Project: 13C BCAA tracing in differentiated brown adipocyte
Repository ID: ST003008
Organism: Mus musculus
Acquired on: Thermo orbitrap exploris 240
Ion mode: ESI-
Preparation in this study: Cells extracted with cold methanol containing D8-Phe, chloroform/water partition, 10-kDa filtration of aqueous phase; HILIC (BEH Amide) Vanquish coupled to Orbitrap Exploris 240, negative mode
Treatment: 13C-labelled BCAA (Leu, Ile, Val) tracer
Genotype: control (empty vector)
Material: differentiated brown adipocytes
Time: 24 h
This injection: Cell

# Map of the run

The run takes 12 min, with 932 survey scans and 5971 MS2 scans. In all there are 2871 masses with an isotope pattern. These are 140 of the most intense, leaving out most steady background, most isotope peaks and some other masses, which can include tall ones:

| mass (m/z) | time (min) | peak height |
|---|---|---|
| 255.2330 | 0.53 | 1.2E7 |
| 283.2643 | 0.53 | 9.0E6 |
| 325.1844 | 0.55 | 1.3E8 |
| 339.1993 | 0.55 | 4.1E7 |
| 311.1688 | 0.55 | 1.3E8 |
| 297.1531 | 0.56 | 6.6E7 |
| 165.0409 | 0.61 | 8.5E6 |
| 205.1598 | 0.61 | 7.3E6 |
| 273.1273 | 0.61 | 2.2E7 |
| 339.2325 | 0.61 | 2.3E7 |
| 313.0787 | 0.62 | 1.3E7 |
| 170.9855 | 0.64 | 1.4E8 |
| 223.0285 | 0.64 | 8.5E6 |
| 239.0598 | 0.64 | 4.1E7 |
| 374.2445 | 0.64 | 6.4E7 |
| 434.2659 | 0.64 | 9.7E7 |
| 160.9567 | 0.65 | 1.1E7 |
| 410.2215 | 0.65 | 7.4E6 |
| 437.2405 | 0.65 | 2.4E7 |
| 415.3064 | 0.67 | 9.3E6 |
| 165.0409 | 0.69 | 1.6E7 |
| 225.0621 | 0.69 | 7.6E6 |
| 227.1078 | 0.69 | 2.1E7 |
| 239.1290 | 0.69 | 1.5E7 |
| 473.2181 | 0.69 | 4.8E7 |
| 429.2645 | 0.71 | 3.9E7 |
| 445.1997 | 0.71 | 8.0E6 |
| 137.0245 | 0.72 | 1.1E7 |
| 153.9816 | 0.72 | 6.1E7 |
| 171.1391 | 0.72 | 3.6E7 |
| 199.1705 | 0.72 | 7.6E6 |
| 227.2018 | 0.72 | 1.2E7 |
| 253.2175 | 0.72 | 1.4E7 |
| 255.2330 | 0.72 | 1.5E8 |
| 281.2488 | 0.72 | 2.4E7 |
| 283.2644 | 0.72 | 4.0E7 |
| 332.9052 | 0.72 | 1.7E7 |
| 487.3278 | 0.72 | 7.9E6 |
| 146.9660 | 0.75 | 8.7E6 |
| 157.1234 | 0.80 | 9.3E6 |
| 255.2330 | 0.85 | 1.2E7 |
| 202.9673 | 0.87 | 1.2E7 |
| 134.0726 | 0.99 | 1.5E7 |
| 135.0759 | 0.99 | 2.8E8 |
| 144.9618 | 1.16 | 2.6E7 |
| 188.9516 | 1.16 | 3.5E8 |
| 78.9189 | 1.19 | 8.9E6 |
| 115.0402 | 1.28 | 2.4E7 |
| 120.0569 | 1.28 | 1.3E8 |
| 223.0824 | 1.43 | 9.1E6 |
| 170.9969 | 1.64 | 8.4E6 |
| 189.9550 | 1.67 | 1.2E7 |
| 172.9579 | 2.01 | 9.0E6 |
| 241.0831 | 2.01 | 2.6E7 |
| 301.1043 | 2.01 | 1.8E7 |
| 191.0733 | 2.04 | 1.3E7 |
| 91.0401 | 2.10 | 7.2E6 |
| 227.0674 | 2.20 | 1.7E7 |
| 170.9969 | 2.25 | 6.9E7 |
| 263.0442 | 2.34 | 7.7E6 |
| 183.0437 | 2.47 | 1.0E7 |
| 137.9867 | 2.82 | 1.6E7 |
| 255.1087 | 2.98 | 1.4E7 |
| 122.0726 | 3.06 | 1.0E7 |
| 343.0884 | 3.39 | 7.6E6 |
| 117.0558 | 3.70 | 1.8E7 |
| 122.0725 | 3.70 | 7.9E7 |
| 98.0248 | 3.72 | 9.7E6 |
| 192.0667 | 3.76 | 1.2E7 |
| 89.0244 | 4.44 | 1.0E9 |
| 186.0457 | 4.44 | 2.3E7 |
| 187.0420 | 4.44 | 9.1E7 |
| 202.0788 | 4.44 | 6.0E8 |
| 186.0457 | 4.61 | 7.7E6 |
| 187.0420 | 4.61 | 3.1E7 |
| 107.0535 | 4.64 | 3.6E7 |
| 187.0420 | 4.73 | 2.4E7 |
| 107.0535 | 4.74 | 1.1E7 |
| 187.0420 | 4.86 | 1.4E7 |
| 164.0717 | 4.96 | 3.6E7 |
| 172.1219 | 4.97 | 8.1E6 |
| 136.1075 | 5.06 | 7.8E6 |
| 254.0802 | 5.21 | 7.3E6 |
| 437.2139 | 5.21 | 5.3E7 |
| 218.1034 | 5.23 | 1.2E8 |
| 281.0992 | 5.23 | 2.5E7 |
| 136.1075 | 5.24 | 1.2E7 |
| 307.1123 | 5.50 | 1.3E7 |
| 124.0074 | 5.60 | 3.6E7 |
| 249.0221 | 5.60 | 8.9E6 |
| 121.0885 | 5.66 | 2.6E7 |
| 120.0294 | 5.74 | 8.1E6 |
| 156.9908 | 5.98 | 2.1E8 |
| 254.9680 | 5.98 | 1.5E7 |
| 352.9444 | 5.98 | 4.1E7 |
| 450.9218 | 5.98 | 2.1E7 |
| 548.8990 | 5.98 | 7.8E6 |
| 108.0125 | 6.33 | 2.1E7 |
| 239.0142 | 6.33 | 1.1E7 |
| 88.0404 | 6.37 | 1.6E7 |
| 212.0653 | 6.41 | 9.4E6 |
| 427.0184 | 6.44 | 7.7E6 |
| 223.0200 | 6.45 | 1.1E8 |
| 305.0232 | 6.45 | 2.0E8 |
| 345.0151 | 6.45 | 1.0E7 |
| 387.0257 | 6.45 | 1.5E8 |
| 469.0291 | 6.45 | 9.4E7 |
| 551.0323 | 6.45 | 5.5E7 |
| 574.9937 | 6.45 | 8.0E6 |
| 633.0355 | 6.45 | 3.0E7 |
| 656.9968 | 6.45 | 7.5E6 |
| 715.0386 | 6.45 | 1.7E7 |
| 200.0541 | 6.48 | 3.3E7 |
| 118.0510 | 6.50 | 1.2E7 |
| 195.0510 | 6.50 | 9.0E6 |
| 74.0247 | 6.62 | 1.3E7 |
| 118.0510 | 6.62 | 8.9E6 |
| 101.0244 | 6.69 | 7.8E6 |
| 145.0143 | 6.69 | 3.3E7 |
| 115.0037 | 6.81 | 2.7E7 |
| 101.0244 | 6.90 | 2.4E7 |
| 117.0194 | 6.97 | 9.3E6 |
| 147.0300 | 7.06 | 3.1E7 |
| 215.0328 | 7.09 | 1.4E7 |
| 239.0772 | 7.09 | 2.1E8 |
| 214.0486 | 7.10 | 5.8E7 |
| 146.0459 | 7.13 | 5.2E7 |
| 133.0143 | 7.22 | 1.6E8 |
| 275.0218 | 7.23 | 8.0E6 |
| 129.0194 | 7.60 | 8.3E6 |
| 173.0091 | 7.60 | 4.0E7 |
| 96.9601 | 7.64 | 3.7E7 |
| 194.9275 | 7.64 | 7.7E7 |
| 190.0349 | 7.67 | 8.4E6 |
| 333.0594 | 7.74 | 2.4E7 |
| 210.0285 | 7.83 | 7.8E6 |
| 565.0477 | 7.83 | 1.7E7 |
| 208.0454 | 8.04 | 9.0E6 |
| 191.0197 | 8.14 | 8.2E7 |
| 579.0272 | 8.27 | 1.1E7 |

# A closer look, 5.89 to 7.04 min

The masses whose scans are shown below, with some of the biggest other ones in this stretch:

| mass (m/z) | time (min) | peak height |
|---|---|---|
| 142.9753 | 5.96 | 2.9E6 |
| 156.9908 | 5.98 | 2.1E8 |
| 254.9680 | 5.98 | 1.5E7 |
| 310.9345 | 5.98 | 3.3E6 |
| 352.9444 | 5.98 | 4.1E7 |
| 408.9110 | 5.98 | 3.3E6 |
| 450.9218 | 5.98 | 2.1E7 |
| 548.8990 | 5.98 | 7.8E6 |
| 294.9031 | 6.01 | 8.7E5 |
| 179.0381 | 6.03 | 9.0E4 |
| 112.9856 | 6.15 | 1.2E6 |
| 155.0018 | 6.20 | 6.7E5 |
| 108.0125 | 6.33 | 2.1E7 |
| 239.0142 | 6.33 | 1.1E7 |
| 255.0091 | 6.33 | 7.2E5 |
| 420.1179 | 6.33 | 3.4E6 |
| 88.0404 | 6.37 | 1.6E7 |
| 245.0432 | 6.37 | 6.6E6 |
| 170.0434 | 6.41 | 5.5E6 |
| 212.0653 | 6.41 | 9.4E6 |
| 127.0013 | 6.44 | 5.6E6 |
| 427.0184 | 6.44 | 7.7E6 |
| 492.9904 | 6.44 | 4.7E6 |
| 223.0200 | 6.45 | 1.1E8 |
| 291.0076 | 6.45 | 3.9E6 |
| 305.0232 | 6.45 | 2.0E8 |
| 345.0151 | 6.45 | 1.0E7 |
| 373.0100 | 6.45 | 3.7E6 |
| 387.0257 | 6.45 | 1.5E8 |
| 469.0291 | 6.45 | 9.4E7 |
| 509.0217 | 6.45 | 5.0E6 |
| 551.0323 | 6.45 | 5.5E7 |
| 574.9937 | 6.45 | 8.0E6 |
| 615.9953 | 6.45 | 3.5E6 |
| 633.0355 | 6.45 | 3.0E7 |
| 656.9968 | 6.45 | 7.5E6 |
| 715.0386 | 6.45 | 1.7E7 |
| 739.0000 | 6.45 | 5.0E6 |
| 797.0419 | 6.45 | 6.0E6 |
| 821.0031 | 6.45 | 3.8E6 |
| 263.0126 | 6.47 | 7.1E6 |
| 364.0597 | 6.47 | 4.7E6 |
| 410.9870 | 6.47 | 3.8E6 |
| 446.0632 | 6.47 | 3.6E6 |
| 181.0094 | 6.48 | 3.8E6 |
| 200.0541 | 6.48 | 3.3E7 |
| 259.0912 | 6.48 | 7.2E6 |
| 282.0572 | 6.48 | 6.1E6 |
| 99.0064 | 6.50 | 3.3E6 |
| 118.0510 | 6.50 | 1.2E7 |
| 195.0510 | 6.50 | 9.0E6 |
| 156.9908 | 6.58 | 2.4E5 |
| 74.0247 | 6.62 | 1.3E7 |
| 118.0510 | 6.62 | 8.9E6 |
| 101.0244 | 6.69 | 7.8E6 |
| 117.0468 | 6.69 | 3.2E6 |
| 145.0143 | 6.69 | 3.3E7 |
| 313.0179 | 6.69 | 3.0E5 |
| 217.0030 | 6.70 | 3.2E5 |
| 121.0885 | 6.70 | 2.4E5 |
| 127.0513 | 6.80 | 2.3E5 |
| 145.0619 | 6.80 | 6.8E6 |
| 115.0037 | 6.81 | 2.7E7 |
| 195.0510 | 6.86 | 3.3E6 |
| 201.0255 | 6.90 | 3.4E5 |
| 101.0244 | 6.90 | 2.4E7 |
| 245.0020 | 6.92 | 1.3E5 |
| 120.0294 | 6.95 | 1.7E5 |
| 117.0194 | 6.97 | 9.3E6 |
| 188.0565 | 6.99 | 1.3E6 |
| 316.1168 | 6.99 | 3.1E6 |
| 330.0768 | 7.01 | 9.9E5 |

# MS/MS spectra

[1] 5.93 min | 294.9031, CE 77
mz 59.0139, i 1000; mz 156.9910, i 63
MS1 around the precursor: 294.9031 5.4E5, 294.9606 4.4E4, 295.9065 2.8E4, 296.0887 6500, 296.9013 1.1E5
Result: Likely salt cluster ion: C4H6O8ClK2-. Confidence 0.97.

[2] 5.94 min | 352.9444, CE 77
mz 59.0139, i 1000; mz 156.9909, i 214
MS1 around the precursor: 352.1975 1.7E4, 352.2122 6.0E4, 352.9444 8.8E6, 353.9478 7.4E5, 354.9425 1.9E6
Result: Likely salt cluster ion: C6H12O10PK2-. Confidence 0.96.

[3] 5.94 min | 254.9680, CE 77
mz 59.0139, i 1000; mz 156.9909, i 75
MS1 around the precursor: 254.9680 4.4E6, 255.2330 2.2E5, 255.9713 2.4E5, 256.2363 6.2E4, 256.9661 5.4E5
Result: Likely salt cluster ion: C6H9O6K2-. Confidence 0.97.

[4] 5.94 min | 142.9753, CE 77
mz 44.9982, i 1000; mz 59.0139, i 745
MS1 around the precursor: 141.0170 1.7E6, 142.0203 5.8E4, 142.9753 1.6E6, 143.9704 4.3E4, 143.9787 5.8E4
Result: Likely salt cluster ion: C3H4O4K-. Confidence 0.97.

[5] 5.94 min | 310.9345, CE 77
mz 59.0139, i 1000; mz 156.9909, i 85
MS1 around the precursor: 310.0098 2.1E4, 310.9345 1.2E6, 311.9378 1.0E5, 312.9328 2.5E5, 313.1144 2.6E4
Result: Likely salt cluster ion: C4H10O9PK2-. Confidence 0.96.

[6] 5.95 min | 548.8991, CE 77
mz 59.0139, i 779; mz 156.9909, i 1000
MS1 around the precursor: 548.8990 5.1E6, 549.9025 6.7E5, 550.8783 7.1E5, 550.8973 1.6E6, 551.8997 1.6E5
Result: Likely salt cluster ion: C6H8O14F6P2Na3-. Confidence 0.84.

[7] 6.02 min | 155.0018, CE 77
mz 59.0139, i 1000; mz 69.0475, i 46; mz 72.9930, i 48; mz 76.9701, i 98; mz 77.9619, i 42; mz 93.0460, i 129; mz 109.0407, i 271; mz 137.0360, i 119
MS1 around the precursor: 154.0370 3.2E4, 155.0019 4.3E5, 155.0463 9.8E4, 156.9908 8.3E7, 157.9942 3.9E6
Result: Ion formula probably C3H7O5S-. This scan alone may not settle the call. Confidence 0.70.
Peak formulas, by exact mass:
  76.9701: CHO2S- (C2H6O3 lost)
  72.9930: C2HO3-
  59.0139: C2H3O2- (CH4O3S lost)

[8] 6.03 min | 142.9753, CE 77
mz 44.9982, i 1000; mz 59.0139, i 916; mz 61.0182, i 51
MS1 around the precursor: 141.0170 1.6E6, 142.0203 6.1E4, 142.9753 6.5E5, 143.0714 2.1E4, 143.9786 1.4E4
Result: Likely salt cluster ion: C3H4O4K-. Confidence 0.97.

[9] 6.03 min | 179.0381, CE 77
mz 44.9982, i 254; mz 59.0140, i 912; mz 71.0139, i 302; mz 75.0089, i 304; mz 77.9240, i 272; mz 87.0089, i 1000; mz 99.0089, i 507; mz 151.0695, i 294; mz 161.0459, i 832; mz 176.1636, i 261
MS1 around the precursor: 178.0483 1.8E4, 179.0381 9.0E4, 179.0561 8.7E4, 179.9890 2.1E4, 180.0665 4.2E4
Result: C6H11O4S-; most likely C6H12O4S as [M-H]-. No structure assigned. This scan alone may not settle the call. Confidence 0.89. The spectrum may be mixed.
Peak formulas, by exact mass:
  99.0089: C4H3O3-
  87.0089: C3H3O3- (C3H8OS lost)
  75.0089: C2H3O3-
  71.0139: C3H3O2-
  59.0140: C2H3O2-
  44.9982: CHO2-

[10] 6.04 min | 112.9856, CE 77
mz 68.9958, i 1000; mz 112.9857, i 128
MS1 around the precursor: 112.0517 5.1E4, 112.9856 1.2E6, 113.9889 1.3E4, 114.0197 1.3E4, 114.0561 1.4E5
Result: [M-H]- of C2HF3O2, probably Trifluoroacetic acid, O=C(O)C(F)(F)F. Confidence 0.82. Likely class: Carboxylic acids and derivatives.
Peak formulas, by exact mass:
  112.9857: C2F3O2- precursor
  68.9958: CF3- (CO2 lost)
Candidates for C2HF3O2 [M-H]-, with the chance of each:
  0.82 Trifluoroacetic acid, O=C(O)C(F)(F)F
  0.18 something else

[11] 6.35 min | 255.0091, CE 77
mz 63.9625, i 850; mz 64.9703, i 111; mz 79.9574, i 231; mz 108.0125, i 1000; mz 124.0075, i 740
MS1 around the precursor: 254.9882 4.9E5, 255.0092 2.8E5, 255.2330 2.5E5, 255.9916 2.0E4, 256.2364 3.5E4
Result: Likely calcium adduct ion: CaC11H7N2O3-. Confidence 0.56. The spectrum may be mixed.

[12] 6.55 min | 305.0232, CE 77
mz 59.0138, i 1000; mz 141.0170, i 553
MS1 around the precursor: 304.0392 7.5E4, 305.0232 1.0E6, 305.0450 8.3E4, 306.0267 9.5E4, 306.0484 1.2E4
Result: Likely salt cluster ion: C8H12O8Na3-. This scan alone may not settle the call. Confidence 0.95.

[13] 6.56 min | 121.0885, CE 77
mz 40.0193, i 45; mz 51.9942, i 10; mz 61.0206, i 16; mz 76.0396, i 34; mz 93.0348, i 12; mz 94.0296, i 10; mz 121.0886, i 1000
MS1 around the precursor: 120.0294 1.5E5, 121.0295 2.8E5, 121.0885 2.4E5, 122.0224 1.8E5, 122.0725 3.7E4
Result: No confident match or formula. The spectrum may be mixed.

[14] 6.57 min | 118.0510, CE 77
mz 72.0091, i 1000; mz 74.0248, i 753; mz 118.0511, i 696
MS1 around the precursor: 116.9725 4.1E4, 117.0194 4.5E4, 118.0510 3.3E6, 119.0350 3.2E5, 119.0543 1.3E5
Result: [M-H]- of C4H9NO3, probably threonine, CC(O)C(N)C(=O)O. Confidence 0.80. Likely class: Carboxylic acids and derivatives.
Peak formulas, by exact mass:
  118.0511: C4H8NO3- precursor
  74.0248: C2H4NO2- glycinate
  72.0091: C2H2NO2- (C2H6O lost)
Candidates for C4H9NO3 [M-H]-, with the chance of each:
  0.80 threonine, CC(O)C(N)C(=O)O
  0.08 2,3-dihydroxybutanamide, CC(O)C(O)C(N)=O
  0.12 something else

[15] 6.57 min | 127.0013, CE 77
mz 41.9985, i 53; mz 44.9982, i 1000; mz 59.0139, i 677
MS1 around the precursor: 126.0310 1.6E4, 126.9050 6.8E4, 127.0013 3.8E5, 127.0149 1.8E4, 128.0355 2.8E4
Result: Likely salt cluster ion: C3H4O4Na-. Confidence 0.97.

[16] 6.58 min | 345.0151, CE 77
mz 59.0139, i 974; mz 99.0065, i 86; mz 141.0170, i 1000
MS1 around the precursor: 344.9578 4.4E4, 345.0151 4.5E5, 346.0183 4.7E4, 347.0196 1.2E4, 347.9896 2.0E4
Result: Likely salt cluster ion: C8H13O9Na4-. Confidence 0.91.

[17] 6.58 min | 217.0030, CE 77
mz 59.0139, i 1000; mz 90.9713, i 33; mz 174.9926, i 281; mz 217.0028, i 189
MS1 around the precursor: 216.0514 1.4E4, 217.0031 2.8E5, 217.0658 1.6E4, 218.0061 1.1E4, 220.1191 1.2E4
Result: Losses from the precursor: C2H2O to 174.9926. By mass alone: 59.0139 C2H3O2-. Tentative formulas, best first: C4H11O6P2-, score 0.20.

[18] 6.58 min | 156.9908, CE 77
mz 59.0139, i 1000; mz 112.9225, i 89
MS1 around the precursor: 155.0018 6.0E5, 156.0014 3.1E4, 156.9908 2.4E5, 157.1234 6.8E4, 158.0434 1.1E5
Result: Losses from the precursor: H3PO4 to 59.0139. By mass alone: 59.0139 C2H3O2-.

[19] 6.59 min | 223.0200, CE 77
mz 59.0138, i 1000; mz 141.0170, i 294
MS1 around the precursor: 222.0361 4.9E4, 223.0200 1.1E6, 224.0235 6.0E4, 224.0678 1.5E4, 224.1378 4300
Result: Likely salt cluster ion: C6H9O6Na2-. Confidence 0.97.

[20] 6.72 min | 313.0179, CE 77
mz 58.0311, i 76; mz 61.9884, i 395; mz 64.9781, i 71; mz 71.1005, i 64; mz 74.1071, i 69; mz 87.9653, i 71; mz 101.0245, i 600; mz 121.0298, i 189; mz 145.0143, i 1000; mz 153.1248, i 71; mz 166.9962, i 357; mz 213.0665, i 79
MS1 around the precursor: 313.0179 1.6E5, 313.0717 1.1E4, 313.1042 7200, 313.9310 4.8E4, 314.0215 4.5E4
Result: By mass alone: 145.0143 C5H5O5-, 101.0245 C4H5O3-.

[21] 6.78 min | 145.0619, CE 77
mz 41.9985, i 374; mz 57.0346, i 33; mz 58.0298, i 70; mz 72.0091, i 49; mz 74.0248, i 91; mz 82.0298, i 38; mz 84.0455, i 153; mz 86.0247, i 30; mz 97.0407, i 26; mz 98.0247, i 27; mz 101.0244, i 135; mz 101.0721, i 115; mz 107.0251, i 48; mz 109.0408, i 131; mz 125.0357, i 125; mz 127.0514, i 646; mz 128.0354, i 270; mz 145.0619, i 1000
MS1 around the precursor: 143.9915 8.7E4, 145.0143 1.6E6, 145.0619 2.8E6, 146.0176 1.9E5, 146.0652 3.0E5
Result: [M-H]- of C5H10N2O3, probably Glutamine, NC(=O)CCC(N)C(=O)O. Confidence 0.80. Likely class: Carboxylic acids and derivatives.
Peak formulas, by exact mass:
  145.0619: C5H9N2O3- precursor
  128.0354: C5H6NO3- (NH3 lost)
  127.0514: C5H7N2O2- (H2O lost)
  109.0408: C5H5N2O- (2 H2O lost)
  101.0721: C4H9N2O- (CO2 lost)
  101.0244: C4H5O3- (CH4N2 lost)
  98.0247: C4H4NO2- (CH5NO lost)
  97.0407: C4H5N2O- (CH4O2 lost)
  86.0247: C3H4NO2- (C2H5NO lost)
  84.0455: C4H6NO- (CH3NO2 lost)
  82.0298: C4H4NO- (CH5NO2 lost)
  74.0248: C2H4NO2- glycinate
  72.0091: C2H2NO2- (C3H7NO lost)
  58.0298: C2H4NO- (C3H5NO2 lost)
  57.0346: C3H5O- (C2H4N2O2 lost)
  41.9985: CNO- cyanate
Candidates for C5H10N2O3 [M-H]-, with the chance of each:
  0.80 Glutamine, NC(=O)CCC(N)C(=O)O
  0.03 2,5-diamino-4-oxopentanoic acid, NCC(=O)CC(N)C(=O)O
  0.17 something else

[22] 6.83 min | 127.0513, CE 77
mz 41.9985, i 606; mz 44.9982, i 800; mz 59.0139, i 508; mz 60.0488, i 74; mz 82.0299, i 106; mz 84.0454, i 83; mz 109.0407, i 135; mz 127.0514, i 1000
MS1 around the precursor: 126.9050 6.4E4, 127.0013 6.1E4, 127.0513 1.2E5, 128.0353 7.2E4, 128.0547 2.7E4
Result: Appears at about the same time as scan 21, and together they fit one molecule, C5H10N2O3, as [M-H]- there and [M-H-H2O]- here. Without that clue: By mass alone: 109.0407 C5H5N2O-, 84.0454 C4H6NO-, 82.0299 C4H4NO-, 59.0139 C2H3O2-. The spectrum may be mixed.

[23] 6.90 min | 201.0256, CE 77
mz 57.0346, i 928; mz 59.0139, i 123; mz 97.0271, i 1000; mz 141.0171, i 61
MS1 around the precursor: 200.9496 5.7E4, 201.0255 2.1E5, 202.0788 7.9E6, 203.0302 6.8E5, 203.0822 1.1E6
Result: Unassigned.

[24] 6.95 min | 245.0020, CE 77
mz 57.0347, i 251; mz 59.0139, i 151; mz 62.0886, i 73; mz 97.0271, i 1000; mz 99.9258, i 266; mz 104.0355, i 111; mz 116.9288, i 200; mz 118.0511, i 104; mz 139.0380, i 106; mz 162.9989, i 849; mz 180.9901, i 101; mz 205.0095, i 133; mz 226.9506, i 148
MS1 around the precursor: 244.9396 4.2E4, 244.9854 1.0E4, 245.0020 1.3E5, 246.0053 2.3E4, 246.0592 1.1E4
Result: Unassigned.

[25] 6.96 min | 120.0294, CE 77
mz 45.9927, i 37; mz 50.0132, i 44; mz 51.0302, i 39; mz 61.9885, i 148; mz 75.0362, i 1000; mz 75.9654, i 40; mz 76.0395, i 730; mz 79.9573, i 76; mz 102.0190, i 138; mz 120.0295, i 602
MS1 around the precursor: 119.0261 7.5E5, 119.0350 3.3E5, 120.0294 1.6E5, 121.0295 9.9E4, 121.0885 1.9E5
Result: Losses from the precursor: H2O to 102.0190, CO2 to 76.0395.

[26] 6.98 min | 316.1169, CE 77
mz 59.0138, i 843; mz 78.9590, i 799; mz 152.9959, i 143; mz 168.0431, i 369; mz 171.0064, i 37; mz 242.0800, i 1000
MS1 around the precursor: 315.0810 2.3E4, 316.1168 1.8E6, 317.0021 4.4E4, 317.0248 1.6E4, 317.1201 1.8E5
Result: Composition C10H23NO8P-; not identified further. Confidence 1.00. Likely class: Glycerophospholipids.
Peak formulas, by exact mass:
  242.0800: C7H17NO6P- (C3H6O2 lost)
  168.0431: C4H11NO4P-
  152.9959: C3H6O5P-
  78.9590: O3P-
  59.0138: C2H3O2-

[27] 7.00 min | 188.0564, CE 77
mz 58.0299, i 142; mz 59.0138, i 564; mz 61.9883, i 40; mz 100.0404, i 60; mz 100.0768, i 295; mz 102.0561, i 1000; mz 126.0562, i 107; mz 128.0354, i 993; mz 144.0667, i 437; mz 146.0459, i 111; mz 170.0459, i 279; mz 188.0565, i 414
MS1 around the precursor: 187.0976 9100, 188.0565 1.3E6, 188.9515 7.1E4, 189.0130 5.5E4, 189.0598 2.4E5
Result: [M-H]- of N-acetyl-dl-glutamic acid (C7H11NO5); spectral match. CC(O)=NC(CCC(=O)O)C(=O)O.
Peak formulas, by exact mass:
  188.0565: C7H10NO5- precursor
  170.0459: C7H8NO4- (H2O lost)
  146.0459: C5H8NO4- (C2H2O lost)
  144.0667: C6H10NO3- (CO2 lost)
  128.0354: C5H6NO3- (C2H4O2 lost)
  126.0562: C6H8NO2- (CH2O3 lost)
  102.0561: C4H8NO2- (C3H2O3 lost)
  100.0768: C5H10NO- (C2O4 lost)
  100.0404: C4H6NO2- (C3H4O3 lost)
  59.0138: C2H3O2- acetate or sugar cross-ring ion
  58.0299: C2H4NO-

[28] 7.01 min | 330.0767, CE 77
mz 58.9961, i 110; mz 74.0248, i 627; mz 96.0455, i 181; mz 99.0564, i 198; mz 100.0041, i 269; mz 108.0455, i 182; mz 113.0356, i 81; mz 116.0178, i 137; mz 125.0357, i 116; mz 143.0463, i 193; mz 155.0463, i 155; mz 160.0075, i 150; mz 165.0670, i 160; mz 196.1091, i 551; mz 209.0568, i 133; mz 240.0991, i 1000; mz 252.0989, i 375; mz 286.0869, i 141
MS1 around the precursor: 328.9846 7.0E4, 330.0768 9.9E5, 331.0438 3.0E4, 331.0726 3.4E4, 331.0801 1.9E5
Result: C12H16N3O6S-; most likely C12H17N3O6S as [M-H]-. No structure assigned. Confidence 0.99. Likely class: Carboxylic acids and derivatives.
Peak formulas, by exact mass:
  286.0869: C11H16N3O4S- (CO2 lost)
  252.0989: C11H14N3O4- (CH2O2S lost)
  240.0991: C10H14N3O4- (C2H2O2S lost)
  209.0568: C9H9N2O4-
  196.1091: C9H14N3O2-
  165.0670: C8H9N2O2-
  160.0075: C5H6NO3S-
  155.0463: C6H7N2O3-
  143.0463: C5H7N2O3-
  125.0357: C5H5N2O2-
  116.0178: C4H6NOS-
  113.0356: C4H5N2O2-
  108.0455: C6H6NO-
  100.0041: C3H2NO3-
  99.0564: C4H7N2O-
  96.0455: C5H6NO-
  74.0248: C2H4NO2-
  58.9961: C2H3S-

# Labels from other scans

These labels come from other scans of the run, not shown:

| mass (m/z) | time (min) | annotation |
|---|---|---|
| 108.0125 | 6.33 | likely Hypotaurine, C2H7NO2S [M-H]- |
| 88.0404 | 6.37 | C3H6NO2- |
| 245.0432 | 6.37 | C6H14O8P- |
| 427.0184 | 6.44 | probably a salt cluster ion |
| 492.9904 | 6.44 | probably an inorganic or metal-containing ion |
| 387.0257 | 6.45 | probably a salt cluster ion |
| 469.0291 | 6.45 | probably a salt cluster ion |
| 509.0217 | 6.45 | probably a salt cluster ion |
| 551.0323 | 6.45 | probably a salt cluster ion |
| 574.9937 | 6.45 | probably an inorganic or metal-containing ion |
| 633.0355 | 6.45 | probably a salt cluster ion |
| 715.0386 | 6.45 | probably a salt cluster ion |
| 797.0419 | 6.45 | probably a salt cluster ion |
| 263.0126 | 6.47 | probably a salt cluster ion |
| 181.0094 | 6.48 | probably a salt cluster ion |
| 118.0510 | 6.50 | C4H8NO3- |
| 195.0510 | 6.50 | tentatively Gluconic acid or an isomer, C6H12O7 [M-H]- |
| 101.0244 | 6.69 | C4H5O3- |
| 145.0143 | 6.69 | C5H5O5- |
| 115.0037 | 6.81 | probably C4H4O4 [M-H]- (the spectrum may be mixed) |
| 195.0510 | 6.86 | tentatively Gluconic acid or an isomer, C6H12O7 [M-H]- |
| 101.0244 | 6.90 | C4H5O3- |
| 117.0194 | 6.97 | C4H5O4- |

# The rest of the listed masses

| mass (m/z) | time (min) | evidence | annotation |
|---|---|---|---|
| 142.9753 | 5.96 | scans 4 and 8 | probably a salt cluster ion |
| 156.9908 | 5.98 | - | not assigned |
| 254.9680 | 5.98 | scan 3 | probably a salt cluster ion |
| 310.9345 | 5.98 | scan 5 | probably a salt cluster ion |
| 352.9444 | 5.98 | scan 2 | probably a salt cluster ion |
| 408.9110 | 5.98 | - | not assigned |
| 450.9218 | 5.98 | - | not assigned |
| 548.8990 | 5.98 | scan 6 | probably a salt cluster ion |
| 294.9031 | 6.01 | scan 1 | probably a salt cluster ion |
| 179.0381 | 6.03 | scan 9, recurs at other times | probably C6H12O4S [M-H]- (the spectrum may be mixed) (perhaps background, or a peak's tail) |
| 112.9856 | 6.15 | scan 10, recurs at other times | likely Trifluoroacetic acid, C2HF3O2 [M-H]-, usually a lab contaminant (perhaps background, or a peak's tail) |
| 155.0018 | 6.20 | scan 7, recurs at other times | tentatively C3H7O5S- (perhaps background, or a peak's tail) |
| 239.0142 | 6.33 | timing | probably [2M+Na-2H]- of the molecule that gives 108.0125 (likely Hypotaurine) |
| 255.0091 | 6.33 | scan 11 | probably a calcium adduct ion |
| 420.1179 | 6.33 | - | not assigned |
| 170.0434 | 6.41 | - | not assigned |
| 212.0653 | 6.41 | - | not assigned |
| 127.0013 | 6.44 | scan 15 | probably a salt cluster ion |
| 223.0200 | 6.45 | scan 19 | probably a salt cluster ion |
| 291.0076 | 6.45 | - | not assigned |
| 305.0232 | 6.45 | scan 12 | probably a salt cluster ion |
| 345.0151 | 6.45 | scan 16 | probably a salt cluster ion |
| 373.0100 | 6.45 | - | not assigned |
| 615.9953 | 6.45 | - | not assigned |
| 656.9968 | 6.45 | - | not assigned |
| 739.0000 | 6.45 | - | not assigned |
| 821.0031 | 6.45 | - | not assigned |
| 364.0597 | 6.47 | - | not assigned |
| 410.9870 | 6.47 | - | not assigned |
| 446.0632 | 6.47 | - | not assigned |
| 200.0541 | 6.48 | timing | probably [M-H+CH3COONa]- of the molecule that gives 118.0510 (C4H9NO3) |
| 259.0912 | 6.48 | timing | probably [2M+Na-2H]- of the molecule that gives 118.0510 (C4H9NO3) |
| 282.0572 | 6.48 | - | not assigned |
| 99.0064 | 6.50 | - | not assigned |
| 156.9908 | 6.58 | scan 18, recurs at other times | not assigned (perhaps background, or a peak's tail) |
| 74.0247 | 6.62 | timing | probably an in-source fragment of the molecule that gives 118.0510 (likely threonine) |
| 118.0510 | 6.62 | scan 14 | likely threonine, C4H9NO3 [M-H]- |
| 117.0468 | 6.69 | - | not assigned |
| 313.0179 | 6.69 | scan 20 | not assigned |
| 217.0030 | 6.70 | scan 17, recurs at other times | not assigned (perhaps background, or a peak's tail) |
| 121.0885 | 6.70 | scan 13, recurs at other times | not assigned (perhaps background, or a peak's tail) |
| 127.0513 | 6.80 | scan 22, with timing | probably [M-H-H2O]- of the molecule that gives 145.0619 (likely Glutamine) |
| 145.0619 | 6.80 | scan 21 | likely Glutamine, C5H10N2O3 [M-H]- |
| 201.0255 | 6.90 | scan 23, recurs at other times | not assigned (perhaps background, or a peak's tail) |
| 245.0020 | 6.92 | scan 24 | not assigned |
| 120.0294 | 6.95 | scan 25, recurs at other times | not assigned (perhaps background, or a peak's tail) |
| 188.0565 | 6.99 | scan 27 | putatively N-acetyl-dl-glutamic acid, C7H11NO5 [M-H]- |
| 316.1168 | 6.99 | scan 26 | C10H23NO8P- |
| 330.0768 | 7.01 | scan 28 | probably C12H17N3O6S [M-H]- |

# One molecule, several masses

- At 6.33 min, 2 masses probably come from one molecule, likely Hypotaurine (C2H7NO2S): 108.0125 [M-H]- and 239.0142 [2M+Na-2H]-.
- At 6.50 min, 3 masses probably come from one molecule, C4H9NO3: 118.0510 [M-H]-, 200.0541 [M-H+CH3COONa]- and 259.0912 [2M+Na-2H]-.
- At 6.62 min, 2 masses probably come from one molecule, likely threonine (C4H9NO3): 118.0510 [M-H]- and 74.0247 fragment.
- At 6.80 min, 2 masses probably come from one molecule, likely Glutamine (C5H10N2O3): 145.0619 [M-H]- and 127.0513 [M-H-H2O]-.